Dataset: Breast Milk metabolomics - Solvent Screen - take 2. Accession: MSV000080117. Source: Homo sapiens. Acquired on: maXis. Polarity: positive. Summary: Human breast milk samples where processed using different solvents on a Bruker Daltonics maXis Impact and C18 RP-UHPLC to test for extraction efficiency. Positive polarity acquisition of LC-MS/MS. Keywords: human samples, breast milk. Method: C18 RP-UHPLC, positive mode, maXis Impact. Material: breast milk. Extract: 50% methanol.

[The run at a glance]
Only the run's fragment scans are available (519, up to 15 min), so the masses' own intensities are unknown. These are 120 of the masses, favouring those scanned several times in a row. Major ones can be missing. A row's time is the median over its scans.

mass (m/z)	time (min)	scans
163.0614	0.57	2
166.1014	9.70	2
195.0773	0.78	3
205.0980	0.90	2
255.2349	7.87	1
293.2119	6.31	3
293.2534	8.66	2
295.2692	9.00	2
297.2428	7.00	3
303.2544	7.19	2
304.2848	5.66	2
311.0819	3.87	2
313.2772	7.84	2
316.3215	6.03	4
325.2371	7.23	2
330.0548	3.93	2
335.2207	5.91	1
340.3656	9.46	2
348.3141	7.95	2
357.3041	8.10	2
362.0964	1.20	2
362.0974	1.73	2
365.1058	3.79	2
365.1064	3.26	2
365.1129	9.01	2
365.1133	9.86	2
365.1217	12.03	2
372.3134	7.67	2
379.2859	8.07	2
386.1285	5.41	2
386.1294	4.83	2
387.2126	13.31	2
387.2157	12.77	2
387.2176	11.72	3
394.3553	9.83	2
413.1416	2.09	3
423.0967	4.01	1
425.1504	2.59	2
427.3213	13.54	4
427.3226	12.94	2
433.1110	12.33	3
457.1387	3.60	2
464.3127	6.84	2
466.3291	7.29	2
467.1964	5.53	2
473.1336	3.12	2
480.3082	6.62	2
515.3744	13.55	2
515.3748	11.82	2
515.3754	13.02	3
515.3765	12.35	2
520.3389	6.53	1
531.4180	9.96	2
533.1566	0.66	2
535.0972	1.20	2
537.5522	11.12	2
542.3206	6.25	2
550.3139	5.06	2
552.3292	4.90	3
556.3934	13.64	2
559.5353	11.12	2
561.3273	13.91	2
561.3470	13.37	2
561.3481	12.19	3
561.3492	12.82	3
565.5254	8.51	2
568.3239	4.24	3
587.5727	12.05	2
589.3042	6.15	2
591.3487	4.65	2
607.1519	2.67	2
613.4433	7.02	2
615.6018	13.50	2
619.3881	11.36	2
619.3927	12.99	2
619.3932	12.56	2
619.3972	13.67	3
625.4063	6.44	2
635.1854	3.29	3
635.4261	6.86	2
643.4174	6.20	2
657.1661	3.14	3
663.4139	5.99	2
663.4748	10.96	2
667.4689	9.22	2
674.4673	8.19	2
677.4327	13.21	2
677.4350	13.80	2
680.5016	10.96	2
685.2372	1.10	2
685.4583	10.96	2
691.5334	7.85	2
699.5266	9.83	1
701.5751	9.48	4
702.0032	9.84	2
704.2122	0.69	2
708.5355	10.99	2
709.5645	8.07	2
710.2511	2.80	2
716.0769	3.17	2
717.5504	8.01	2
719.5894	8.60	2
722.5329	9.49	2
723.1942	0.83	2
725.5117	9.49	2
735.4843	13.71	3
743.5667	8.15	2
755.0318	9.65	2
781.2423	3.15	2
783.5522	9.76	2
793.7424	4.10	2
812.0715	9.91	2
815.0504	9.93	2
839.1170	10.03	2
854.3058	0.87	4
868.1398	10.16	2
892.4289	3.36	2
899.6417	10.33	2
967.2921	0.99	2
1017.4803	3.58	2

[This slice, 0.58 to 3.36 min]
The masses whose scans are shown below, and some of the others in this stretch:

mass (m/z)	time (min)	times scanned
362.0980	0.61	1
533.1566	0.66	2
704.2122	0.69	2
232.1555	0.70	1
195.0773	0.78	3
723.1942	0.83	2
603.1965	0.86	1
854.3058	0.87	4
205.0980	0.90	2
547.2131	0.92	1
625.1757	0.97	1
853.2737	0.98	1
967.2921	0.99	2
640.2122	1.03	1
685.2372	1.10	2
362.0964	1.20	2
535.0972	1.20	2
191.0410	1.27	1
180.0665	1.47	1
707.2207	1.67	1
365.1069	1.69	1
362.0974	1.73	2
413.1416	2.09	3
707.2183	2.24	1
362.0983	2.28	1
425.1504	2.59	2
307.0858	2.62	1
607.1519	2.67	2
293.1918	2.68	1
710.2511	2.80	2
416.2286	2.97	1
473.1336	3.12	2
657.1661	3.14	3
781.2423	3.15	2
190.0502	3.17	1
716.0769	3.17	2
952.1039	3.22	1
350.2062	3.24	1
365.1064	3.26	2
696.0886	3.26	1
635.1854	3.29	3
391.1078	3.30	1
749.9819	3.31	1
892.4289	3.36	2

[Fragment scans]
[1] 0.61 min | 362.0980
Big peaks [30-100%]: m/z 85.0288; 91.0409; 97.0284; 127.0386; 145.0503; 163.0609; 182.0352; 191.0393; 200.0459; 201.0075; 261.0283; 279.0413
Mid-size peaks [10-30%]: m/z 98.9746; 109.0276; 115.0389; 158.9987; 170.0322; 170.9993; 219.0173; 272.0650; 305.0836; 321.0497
Mass differences fit C6H10O5 to 200.0459, C6H12O6 to 182.0352. Small ions: 85.0288 C4H5O2+. No confident formula. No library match.

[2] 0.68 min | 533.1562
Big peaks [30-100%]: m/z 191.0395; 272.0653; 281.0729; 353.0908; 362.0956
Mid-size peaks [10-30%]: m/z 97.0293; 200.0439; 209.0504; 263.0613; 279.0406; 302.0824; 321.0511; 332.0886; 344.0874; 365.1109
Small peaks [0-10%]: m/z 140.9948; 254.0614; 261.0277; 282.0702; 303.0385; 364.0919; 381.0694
Mass differences fit C6H12O6 to 353.0908, C12H20O10 to 209.0504. No confident formula. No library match.

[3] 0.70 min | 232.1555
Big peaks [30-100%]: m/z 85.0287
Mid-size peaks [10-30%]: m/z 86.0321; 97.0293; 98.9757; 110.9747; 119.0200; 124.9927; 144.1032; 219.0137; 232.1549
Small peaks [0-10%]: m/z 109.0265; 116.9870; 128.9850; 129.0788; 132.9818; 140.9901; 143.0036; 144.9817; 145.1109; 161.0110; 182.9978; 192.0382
Ion formula probably C11H22NO4+. Estimated probability 0.84.
Fragment ions:
- m/z 85.0287 C4H5O2+
- m/z 97.0293 C5H5O2+
- m/z 144.1032 C7H14NO2+
- m/z 232.1549 C11H22NO4+ (precursor)

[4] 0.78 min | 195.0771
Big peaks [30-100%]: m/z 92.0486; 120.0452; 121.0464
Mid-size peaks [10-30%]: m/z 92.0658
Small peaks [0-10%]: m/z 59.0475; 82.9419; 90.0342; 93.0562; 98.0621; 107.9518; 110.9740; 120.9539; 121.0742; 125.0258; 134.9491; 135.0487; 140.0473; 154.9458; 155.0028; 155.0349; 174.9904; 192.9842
[M+H]+ of C9H10N2O3; best candidate, uncertain: 4-Aminohippuric acid, Nc1ccc(C(=O)NCC(=O)O)cc1. Estimated probability 0.56. Class: Benzene and substituted derivatives.
Fragment ions:
- m/z 59.0475 C3H7O+
- m/z 90.0342 C6H4N+
- m/z 92.0486 C6H6N+
- m/z 120.0452 C7H6NO+
- m/z 121.0742 C7H9N2+
Chance of each structure for C9H10N2O3 [M+H]+:
- 4-Aminohippuric acid, Nc1ccc(C(=O)NCC(=O)O)cc1 (0.56)
- 4-pyridylacetylglycine, O=C(O)CNC(=O)Cc1ccncc1 (0.03)
- other (0.41)

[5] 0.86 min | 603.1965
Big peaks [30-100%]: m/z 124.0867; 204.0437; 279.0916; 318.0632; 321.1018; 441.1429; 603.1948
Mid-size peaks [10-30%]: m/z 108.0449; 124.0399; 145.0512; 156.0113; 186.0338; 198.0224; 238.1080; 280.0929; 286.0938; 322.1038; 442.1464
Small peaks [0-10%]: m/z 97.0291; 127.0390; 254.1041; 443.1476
[M+H]+ of C24H34N4O12S; a weak lead is Cc1cc(C)nc(NS(=O)(=O)c2ccc(NC3OC(CO)C(OC4OC(CO)C(O)C(O)C4O)C(O)C3O)cc2)n1 or something close to it. Estimated probability 0.63.
Fragment ions:
- m/z 97.0291 C5H5O2+
- m/z 108.0449 C6H6NO+
- m/z 124.0399 C6H6NO2+
- m/z 124.0867 C6H10N3+
- m/z 127.0390 C6H7O3+
- m/z 156.0113 C6H6NO2S+
- m/z 441.1429 C18H25N4O7S+
- m/z 603.1948 C24H35N4O12S+ (precursor)

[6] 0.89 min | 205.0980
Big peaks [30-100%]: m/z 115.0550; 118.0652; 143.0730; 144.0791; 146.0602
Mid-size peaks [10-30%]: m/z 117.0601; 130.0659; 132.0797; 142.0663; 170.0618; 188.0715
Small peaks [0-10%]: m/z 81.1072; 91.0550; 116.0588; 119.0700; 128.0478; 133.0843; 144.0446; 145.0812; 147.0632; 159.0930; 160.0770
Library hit: Tryptophan; C11H12N2O2; [M+H]+; NC(Cc1c[nH]c2ccccc12)C(=O)O. Regioisomers cannot be ruled out by MS2.
Fragment ions:
- m/z 91.0550 C7H7+
- m/z 115.0550 C9H7+
- m/z 118.0652 C8H8N+ (*c1c[nH]c2ccccc12)
- m/z 130.0659 C9H8N+ indolylmethyl (quinolinium)
- m/z 132.0797 C9H10N+ (*Cc1c[nH]c2ccccc12)
- m/z 142.0663 C10H8N+
- m/z 144.0791 C10H10N+
- m/z 146.0602 C9H8NO+
- m/z 159.0930 C10H11N2+ tryptophan immonium
- m/z 170.0618 C11H8NO+
- m/z 188.0715 C11H10NO2+

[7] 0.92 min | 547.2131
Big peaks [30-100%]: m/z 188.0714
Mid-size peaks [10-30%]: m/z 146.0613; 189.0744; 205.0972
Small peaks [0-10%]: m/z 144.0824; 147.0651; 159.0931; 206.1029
Tentative formulas, best first: C23H35N2O13+ 0.10. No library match.

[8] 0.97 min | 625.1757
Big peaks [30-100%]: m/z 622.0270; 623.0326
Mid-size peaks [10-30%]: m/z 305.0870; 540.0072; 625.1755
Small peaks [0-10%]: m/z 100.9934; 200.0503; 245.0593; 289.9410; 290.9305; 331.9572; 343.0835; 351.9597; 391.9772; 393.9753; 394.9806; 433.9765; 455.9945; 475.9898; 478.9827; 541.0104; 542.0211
Composition C28H33O16+; not identified further. Some main peaks are unassigned, so the spectrum may be mixed.

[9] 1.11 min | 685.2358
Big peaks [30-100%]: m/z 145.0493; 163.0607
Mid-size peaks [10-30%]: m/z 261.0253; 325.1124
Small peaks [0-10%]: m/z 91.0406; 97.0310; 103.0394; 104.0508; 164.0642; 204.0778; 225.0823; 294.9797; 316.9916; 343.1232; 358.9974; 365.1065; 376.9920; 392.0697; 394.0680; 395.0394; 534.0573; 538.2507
Ion formula probably C24H45O22+. Estimated probability 0.55.
Fragment ions:
- m/z 91.0406 C3H7O3+
- m/z 103.0394 C4H7O3+
- m/z 145.0493 C6H9O4+
- m/z 163.0607 C6H11O5+
- m/z 261.0253 C9H9O9+
- m/z 325.1124 C12H21O10+
- m/z 343.1232 C12H23O11+
- m/z 365.1065 C14H21O11+

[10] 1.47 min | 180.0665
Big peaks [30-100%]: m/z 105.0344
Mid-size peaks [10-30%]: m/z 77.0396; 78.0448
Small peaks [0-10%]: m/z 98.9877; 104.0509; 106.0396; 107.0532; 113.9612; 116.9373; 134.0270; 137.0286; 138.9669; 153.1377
Composition C9H10NO3+; not identified further. Estimated probability 1.00. Class: Benzene and substituted derivatives.
Fragment ions:
- m/z 77.0396 C6H5+
- m/z 104.0509 C7H6N+
- m/z 105.0344 C7H5O+

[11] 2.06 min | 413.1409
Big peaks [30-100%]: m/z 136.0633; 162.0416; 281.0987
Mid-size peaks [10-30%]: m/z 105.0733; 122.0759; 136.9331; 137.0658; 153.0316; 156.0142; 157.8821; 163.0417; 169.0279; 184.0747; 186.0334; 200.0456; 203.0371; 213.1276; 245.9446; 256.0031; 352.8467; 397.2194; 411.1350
[M+H]+ of C15H20N6O8, probably N6-Threonylcarbamoyladenosine, CC(O)C(NC(=O)Nc1ncnc2c1ncn2C1OC(CO)C(O)C1O)C(=O)O. Estimated probability 0.79.
Fragment ions:
- m/z 162.0416 C6H4N5O+
- m/z 184.0747 C12H10NO+
- m/z 200.0456 C10H6N3O2+
- m/z 281.0987 C10H13N6O4+ (*n1cnc2c(NC(=O)NC(C(=O)O)C(C)O)ncnc21)
Chance of each structure for C15H20N6O8 [M+H]+:
- N6-Threonylcarbamoyladenosine, CC(O)C(NC(=O)Nc1ncnc2c1ncn2C1OC(CO)C(O)C1O)C(=O)O (0.79)
- other (0.21)

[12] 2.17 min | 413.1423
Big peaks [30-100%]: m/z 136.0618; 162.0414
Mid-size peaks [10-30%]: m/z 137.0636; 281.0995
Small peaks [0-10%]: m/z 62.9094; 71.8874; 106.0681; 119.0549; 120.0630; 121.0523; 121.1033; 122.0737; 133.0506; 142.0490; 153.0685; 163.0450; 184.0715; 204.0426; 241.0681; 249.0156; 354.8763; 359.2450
Level 3: C15H20N6O8 | [M+H]+ | N6-Threonylcarbamoyladenosine or isomer | c12ncn(C3OC(CO)C(O)C3O)c1ncnc2NC(=O)NC(C(=O)O)C(C)O.
Fragment ions:
- m/z 281.0995 C10H13N6O4+

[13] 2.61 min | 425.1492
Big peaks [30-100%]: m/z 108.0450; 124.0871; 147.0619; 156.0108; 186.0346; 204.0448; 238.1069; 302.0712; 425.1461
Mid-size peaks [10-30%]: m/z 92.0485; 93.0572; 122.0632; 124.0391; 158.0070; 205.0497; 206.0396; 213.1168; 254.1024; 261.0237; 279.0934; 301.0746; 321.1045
Ion formula probably C18H25N4O6S+. Estimated probability 0.72.
Fragment ions:
- m/z 92.0485 C6H6N+
- m/z 108.0450 C6H6NO+
- m/z 122.0632 C4H12NOS+
- m/z 124.0391 C6H6NO2+
- m/z 124.0871 C6H10N3+
- m/z 156.0108 C6H6NO2S+
- m/z 238.1069 C12H16NO4+
- m/z 301.0746 C13H17O6S+
- m/z 302.0712 C12H16NO6S+
- m/z 425.1461 C18H25N4O6S+ (precursor)
Chance of each structure for C18H24N4O6S [M+H]+:
- Cc1cc(C)nc(NS(=O)(=O)c2ccc(NC3OC(C)C(O)C(O)C3O)cc2)n1 (in silico) (0.15)
- other (0.85)

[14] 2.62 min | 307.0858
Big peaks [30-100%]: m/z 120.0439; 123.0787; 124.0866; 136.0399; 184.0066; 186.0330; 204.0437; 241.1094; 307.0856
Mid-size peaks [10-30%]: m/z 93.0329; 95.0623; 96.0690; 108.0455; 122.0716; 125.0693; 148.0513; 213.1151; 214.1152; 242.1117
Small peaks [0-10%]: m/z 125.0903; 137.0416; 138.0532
[M+H]+ of C13H14N4O3S, probably Cc1cc(C)nc(NS(=O)(=O)c2ccc(NC=O)cc2)n1. Estimated probability 0.70. Class: Benzene and substituted derivatives.
Fragment ions:
- m/z 93.0329 C6H5O+
- m/z 108.0455 C6H6NO+
- m/z 120.0439 C7H6NO+ (*c1ccc(NC=O)cc1)
- m/z 122.0716 C6H8N3+ (*Nc1nc(C)cc(C)n1)
- m/z 124.0866 C6H10N3+ (*Nc1nc(C)cc(C)n1)
- m/z 125.0693 C6H9N2O+
- m/z 136.0399 C7H6NO2+
- m/z 148.0513 C7H6N3O+
- m/z 184.0066 C7H6NO3S+ (*S(=O)(=O)c1ccc(NC=O)cc1)
- m/z 186.0330 C6H8N3O2S+ (*S(=O)(=O)Nc1nc(C)cc(C)n1)
- m/z 204.0437 C6H10N3O3S+
- m/z 213.1151 C12H13N4+
- m/z 241.1094 C13H13N4O+
- m/z 307.0856 C13H15N4O3S+ (precursor)
Chance of each structure for C13H14N4O3S [M+H]+:
- Cc1cc(C)nc(NS(=O)(=O)c2ccc(NC=O)cc2)n1 (0.70)
- other (0.30)

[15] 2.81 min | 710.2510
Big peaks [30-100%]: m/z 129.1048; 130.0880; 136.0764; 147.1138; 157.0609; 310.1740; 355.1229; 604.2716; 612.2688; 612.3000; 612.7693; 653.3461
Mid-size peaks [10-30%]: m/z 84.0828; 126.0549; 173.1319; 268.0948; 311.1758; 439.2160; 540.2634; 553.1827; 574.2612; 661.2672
Mass differences fit H3PO4 to 612.2688. Small ions: 130.0880 C6H12NO2+. No confident formula. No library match.

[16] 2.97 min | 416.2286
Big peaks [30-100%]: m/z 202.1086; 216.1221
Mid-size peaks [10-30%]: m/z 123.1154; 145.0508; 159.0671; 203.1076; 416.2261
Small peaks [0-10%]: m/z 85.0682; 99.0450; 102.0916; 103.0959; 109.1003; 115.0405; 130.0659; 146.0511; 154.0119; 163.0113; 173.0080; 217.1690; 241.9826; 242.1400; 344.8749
Ion C20H34NO8+, likely [M+H]+ of C20H33NO8; structure open. A better scan would help confirm this. Estimated probability 0.90.
Fragment ions:
- m/z 99.0450 C5H7O2+
- m/z 102.0916 C5H12NO+
- m/z 109.1003 C8H13+
- m/z 115.0405 C5H7O3+
- m/z 123.1154 C9H15+
- m/z 130.0659 C9H8N+
- m/z 145.0508 C6H9O4+
- m/z 154.0119 C6H4NO4+
- m/z 173.0080 C6H5O6+
- m/z 202.1086 C9H16NO4+
- m/z 203.1076 C13H15O2+
- m/z 216.1221 C10H18NO4+
- m/z 242.1400 C12H20NO4+
- m/z 416.2261 C20H34NO8+ (precursor)
Chance of each structure for C20H33NO8 [M+H]+:
- COC(=O)CCC(=O)OCCN1C(C)(C)CC(OC(=O)CCC(=O)O)CC1(C)C (in silico) (0.14)
- other (0.86)

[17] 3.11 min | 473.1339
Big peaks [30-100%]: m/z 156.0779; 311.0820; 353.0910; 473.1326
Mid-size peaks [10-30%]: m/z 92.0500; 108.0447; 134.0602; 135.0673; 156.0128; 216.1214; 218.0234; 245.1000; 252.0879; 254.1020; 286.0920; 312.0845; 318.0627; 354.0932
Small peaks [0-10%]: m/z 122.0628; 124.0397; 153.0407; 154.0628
Ion C18H25N4O9S+, likely [M+H]+ of C18H24N4O9S; structure open. Estimated probability 0.96. Class: Benzene and substituted derivatives.
Fragment ions:
- m/z 92.0500 C6H6N+
- m/z 108.0447 C6H6NO+
- m/z 122.0628 C4H12NOS+
- m/z 124.0397 C6H6NO2+
- m/z 134.0602 C8H8NO+
- m/z 135.0673 C6H7N4+
- m/z 473.1326 C18H25N4O9S+ (precursor)
Chance of each structure for C18H24N4O9S [M+H]+:
- COc1cc(NS(=O)(=O)c2ccc(NC3OC(CO)C(O)C(O)C3O)cc2)nc(OC)n1 (in silico) (0.18)
- other (0.82)

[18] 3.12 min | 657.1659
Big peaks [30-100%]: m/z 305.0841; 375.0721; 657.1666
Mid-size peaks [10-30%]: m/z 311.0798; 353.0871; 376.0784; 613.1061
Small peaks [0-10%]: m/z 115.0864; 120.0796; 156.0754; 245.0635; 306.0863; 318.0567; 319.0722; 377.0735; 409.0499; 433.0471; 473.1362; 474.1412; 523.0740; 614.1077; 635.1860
[M+Na]+ of C24H34N4O14S; a weak lead is COc1cc(NS(=O)(=O)c2ccc(NC3OC(CO)C(OC4OC(CO)C(O)C(O)C4O)C(O)C3O)cc2)nc(OC)n1 or something close to it. Another ion of the same compound would help confirm this. Estimated probability 0.59.
Fragment ions:
- m/z 115.0864 C5H11N2O+
- m/z 613.1061 C21H26N4NaO14S+
- m/z 657.1666 C24H34N4NaO14S+ (precursor)

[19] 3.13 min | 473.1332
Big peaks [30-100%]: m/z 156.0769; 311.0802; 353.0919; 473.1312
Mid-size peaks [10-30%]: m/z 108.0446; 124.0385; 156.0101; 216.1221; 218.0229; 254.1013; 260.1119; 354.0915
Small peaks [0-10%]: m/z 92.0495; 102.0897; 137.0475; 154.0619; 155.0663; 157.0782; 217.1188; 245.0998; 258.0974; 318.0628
Ion C18H25N4O9S+, likely [M+H]+ of C18H24N4O9S; structure open. Estimated probability 0.93. Class: Benzene and substituted derivatives. A better scan would help confirm this.
Fragment ions:
- m/z 92.0495 C6H6N+
- m/z 108.0446 C6H6NO+
- m/z 124.0385 C6H6NO2+
- m/z 154.0619 C6H8N3O2+
- m/z 155.0663 C3H11N2O5+
- m/z 156.0101 C6H6NO2S+
- m/z 156.0769 C6H10N3O2+
- m/z 216.1221 C10H18NO4+
- m/z 217.1188 C9H17N2O4+
- m/z 311.0802 C12H15N4O4S+
- m/z 354.0915 C14H16N3O8+
- m/z 473.1312 C18H25N4O9S+ (precursor)
Chance of each structure for C18H24N4O9S [M+H]+:
- COc1cc(NS(=O)(=O)c2ccc(NC3OC(CO)C(O)C(O)C3O)cc2)nc(OC)n1 (in silico) (0.16)
- other (0.84)

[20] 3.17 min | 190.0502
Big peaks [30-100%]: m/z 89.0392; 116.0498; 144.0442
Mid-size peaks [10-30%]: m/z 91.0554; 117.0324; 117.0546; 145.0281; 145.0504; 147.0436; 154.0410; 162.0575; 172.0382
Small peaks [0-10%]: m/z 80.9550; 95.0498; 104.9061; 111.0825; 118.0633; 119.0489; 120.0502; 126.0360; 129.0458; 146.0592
[M+H]+ of C10H7NO3; best candidate, uncertain: alpha-cyano-4-hydroxycinnamic acid, N#CC(=Cc1ccc(O)cc1)C(=O)O. Estimated probability 0.55.
Fragment ions:
- m/z 89.0392 C7H5+
- m/z 91.0554 C7H7+
- m/z 116.0498 C8H6N+
- m/z 117.0324 C8H5O+
- m/z 118.0633 C8H8N+
- m/z 119.0489 C8H7O+
- m/z 144.0442 C9H6NO+
- m/z 145.0281 C9H5O2+
- m/z 146.0592 C9H8NO+
- m/z 147.0436 C9H7O2+
- m/z 172.0382 C10H6NO2+
Chance of each structure for C10H7NO3 [M+H]+:
- alpha-cyano-4-hydroxycinnamic acid, N#CC(=Cc1ccc(O)cc1)C(=O)O (0.55)
- 3-(4-hydroxyphenyl)-2-isocyanoprop-2-enoic acid, [C-]#[N+]C(=Cc1ccc(O)cc1)C(=O)O (0.10)
- 2-cyano-5-(furan-3-yl)penta-2,4-dienoic acid, N#CC(=CC=Cc1ccoc1)C(=O)O (0.07)
- 2-cyano-3-(3-hydroxyphenyl)-2-propenoic acid, N#CC(=Cc1cccc(O)c1)C(=O)O (0.04)
- 3-(2-cyanoethenyl)-4-hydroxybenzoic acid, N#CC=Cc1cc(C(=O)O)ccc1O (0.03)
- other (0.21)

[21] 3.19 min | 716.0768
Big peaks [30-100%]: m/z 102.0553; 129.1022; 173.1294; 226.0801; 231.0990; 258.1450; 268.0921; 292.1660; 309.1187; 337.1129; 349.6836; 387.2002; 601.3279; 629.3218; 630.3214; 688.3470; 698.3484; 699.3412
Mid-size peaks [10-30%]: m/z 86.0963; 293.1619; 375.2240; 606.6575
Small ions: 102.0553 C4H8NO2+, 86.0963 C5H12N+. No confident formula. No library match.

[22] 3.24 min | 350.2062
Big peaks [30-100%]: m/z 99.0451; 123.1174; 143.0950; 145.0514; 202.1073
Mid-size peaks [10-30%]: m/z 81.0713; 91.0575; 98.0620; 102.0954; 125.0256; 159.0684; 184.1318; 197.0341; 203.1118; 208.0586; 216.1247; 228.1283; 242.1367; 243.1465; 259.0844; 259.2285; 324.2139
Small ions: 123.1174 C9H15+, 81.0713 C6H9+. No confident formula. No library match.

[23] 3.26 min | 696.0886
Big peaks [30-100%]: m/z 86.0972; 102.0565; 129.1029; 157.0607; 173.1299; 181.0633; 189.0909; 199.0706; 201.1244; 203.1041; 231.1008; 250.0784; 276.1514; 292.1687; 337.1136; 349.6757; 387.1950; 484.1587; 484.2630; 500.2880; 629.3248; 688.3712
Small ions: 102.0565 C4H8NO2+, 86.0972 C5H12N+. No confident formula. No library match.

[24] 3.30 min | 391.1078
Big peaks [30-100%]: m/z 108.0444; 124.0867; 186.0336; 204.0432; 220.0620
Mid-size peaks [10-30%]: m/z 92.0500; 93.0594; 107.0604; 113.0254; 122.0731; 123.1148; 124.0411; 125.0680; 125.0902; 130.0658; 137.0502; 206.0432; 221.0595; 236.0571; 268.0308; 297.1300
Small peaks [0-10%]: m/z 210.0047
Ion C17H19N4O5S+, likely [M+H]+ of C17H18N4O5S; structure open. Estimated probability 0.89. Class: Benzene and substituted derivatives.
Fragment ions:
- m/z 92.0500 C6H6N+
- m/z 107.0604 C6H7N2+
- m/z 108.0444 C6H6NO+
- m/z 122.0731 C3H12N3S+
- m/z 124.0867 C6H10N3+
- m/z 130.0658 C9H8N+

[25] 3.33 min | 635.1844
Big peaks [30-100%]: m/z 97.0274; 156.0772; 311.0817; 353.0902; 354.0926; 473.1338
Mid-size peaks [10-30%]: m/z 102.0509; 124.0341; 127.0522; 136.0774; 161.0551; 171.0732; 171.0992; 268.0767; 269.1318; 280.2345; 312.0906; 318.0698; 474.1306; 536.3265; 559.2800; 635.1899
Mass differences fit C6H10O5 to 473.1338, C12H20O10 to 311.0817. No confident formula. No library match.

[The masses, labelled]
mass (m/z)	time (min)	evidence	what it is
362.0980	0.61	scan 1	no label
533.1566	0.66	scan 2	no label
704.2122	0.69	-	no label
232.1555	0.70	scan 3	tentatively C11H22NO4+
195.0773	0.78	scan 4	tentatively 4-Aminohippuric acid, C9H10N2O3 [M+H]+
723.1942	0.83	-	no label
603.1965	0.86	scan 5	tentatively Cc1cc(C)nc(NS(=O)(=O)c2ccc(NC3OC(CO)C(OC4OC(CO)C(O)C(O)C4O)C(O)C3O)cc2)n1 or an isomer, C24H34N4O12S [M+H]+
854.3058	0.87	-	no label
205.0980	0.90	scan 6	putatively Tryptophan, C11H12N2O2 [M+H]+
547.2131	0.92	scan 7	no label
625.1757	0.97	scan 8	probably C28H33O16+ (the spectrum may be mixed)
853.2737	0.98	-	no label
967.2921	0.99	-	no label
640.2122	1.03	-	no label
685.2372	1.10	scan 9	tentatively C24H45O22+
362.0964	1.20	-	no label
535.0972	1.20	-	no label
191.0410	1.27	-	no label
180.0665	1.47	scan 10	C9H10NO3+
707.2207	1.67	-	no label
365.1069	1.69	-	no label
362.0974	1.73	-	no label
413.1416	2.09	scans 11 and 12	likely N6-Threonylcarbamoyladenosine, C15H20N6O8 [M+H]+
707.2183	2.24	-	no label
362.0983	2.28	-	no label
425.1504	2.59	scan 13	tentatively C18H25N4O6S+
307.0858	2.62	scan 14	likely Cc1cc(C)nc(NS(=O)(=O)c2ccc(NC=O)cc2)n1, C13H14N4O3S [M+H]+
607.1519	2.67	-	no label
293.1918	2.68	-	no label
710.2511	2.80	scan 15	no label
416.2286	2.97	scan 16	probably C20H33NO8 [M+H]+
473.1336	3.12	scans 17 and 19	probably C18H24N4O9S [M+H]+
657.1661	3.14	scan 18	tentatively COc1cc(NS(=O)(=O)c2ccc(NC3OC(CO)C(OC4OC(CO)C(O)C(O)C4O)C(O)C3O)cc2)nc(OC)n1 or an isomer, C24H34N4O14S [M+Na]+
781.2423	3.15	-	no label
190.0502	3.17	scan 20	tentatively alpha-cyano-4-hydroxycinnamic acid, C10H7NO3 [M+H]+, usually a lab contaminant
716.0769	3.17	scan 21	no label
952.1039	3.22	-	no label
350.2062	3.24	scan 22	no label
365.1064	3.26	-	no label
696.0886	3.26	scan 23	no label
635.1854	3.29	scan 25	no label
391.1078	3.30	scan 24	probably C17H18N4O5S [M+H]+
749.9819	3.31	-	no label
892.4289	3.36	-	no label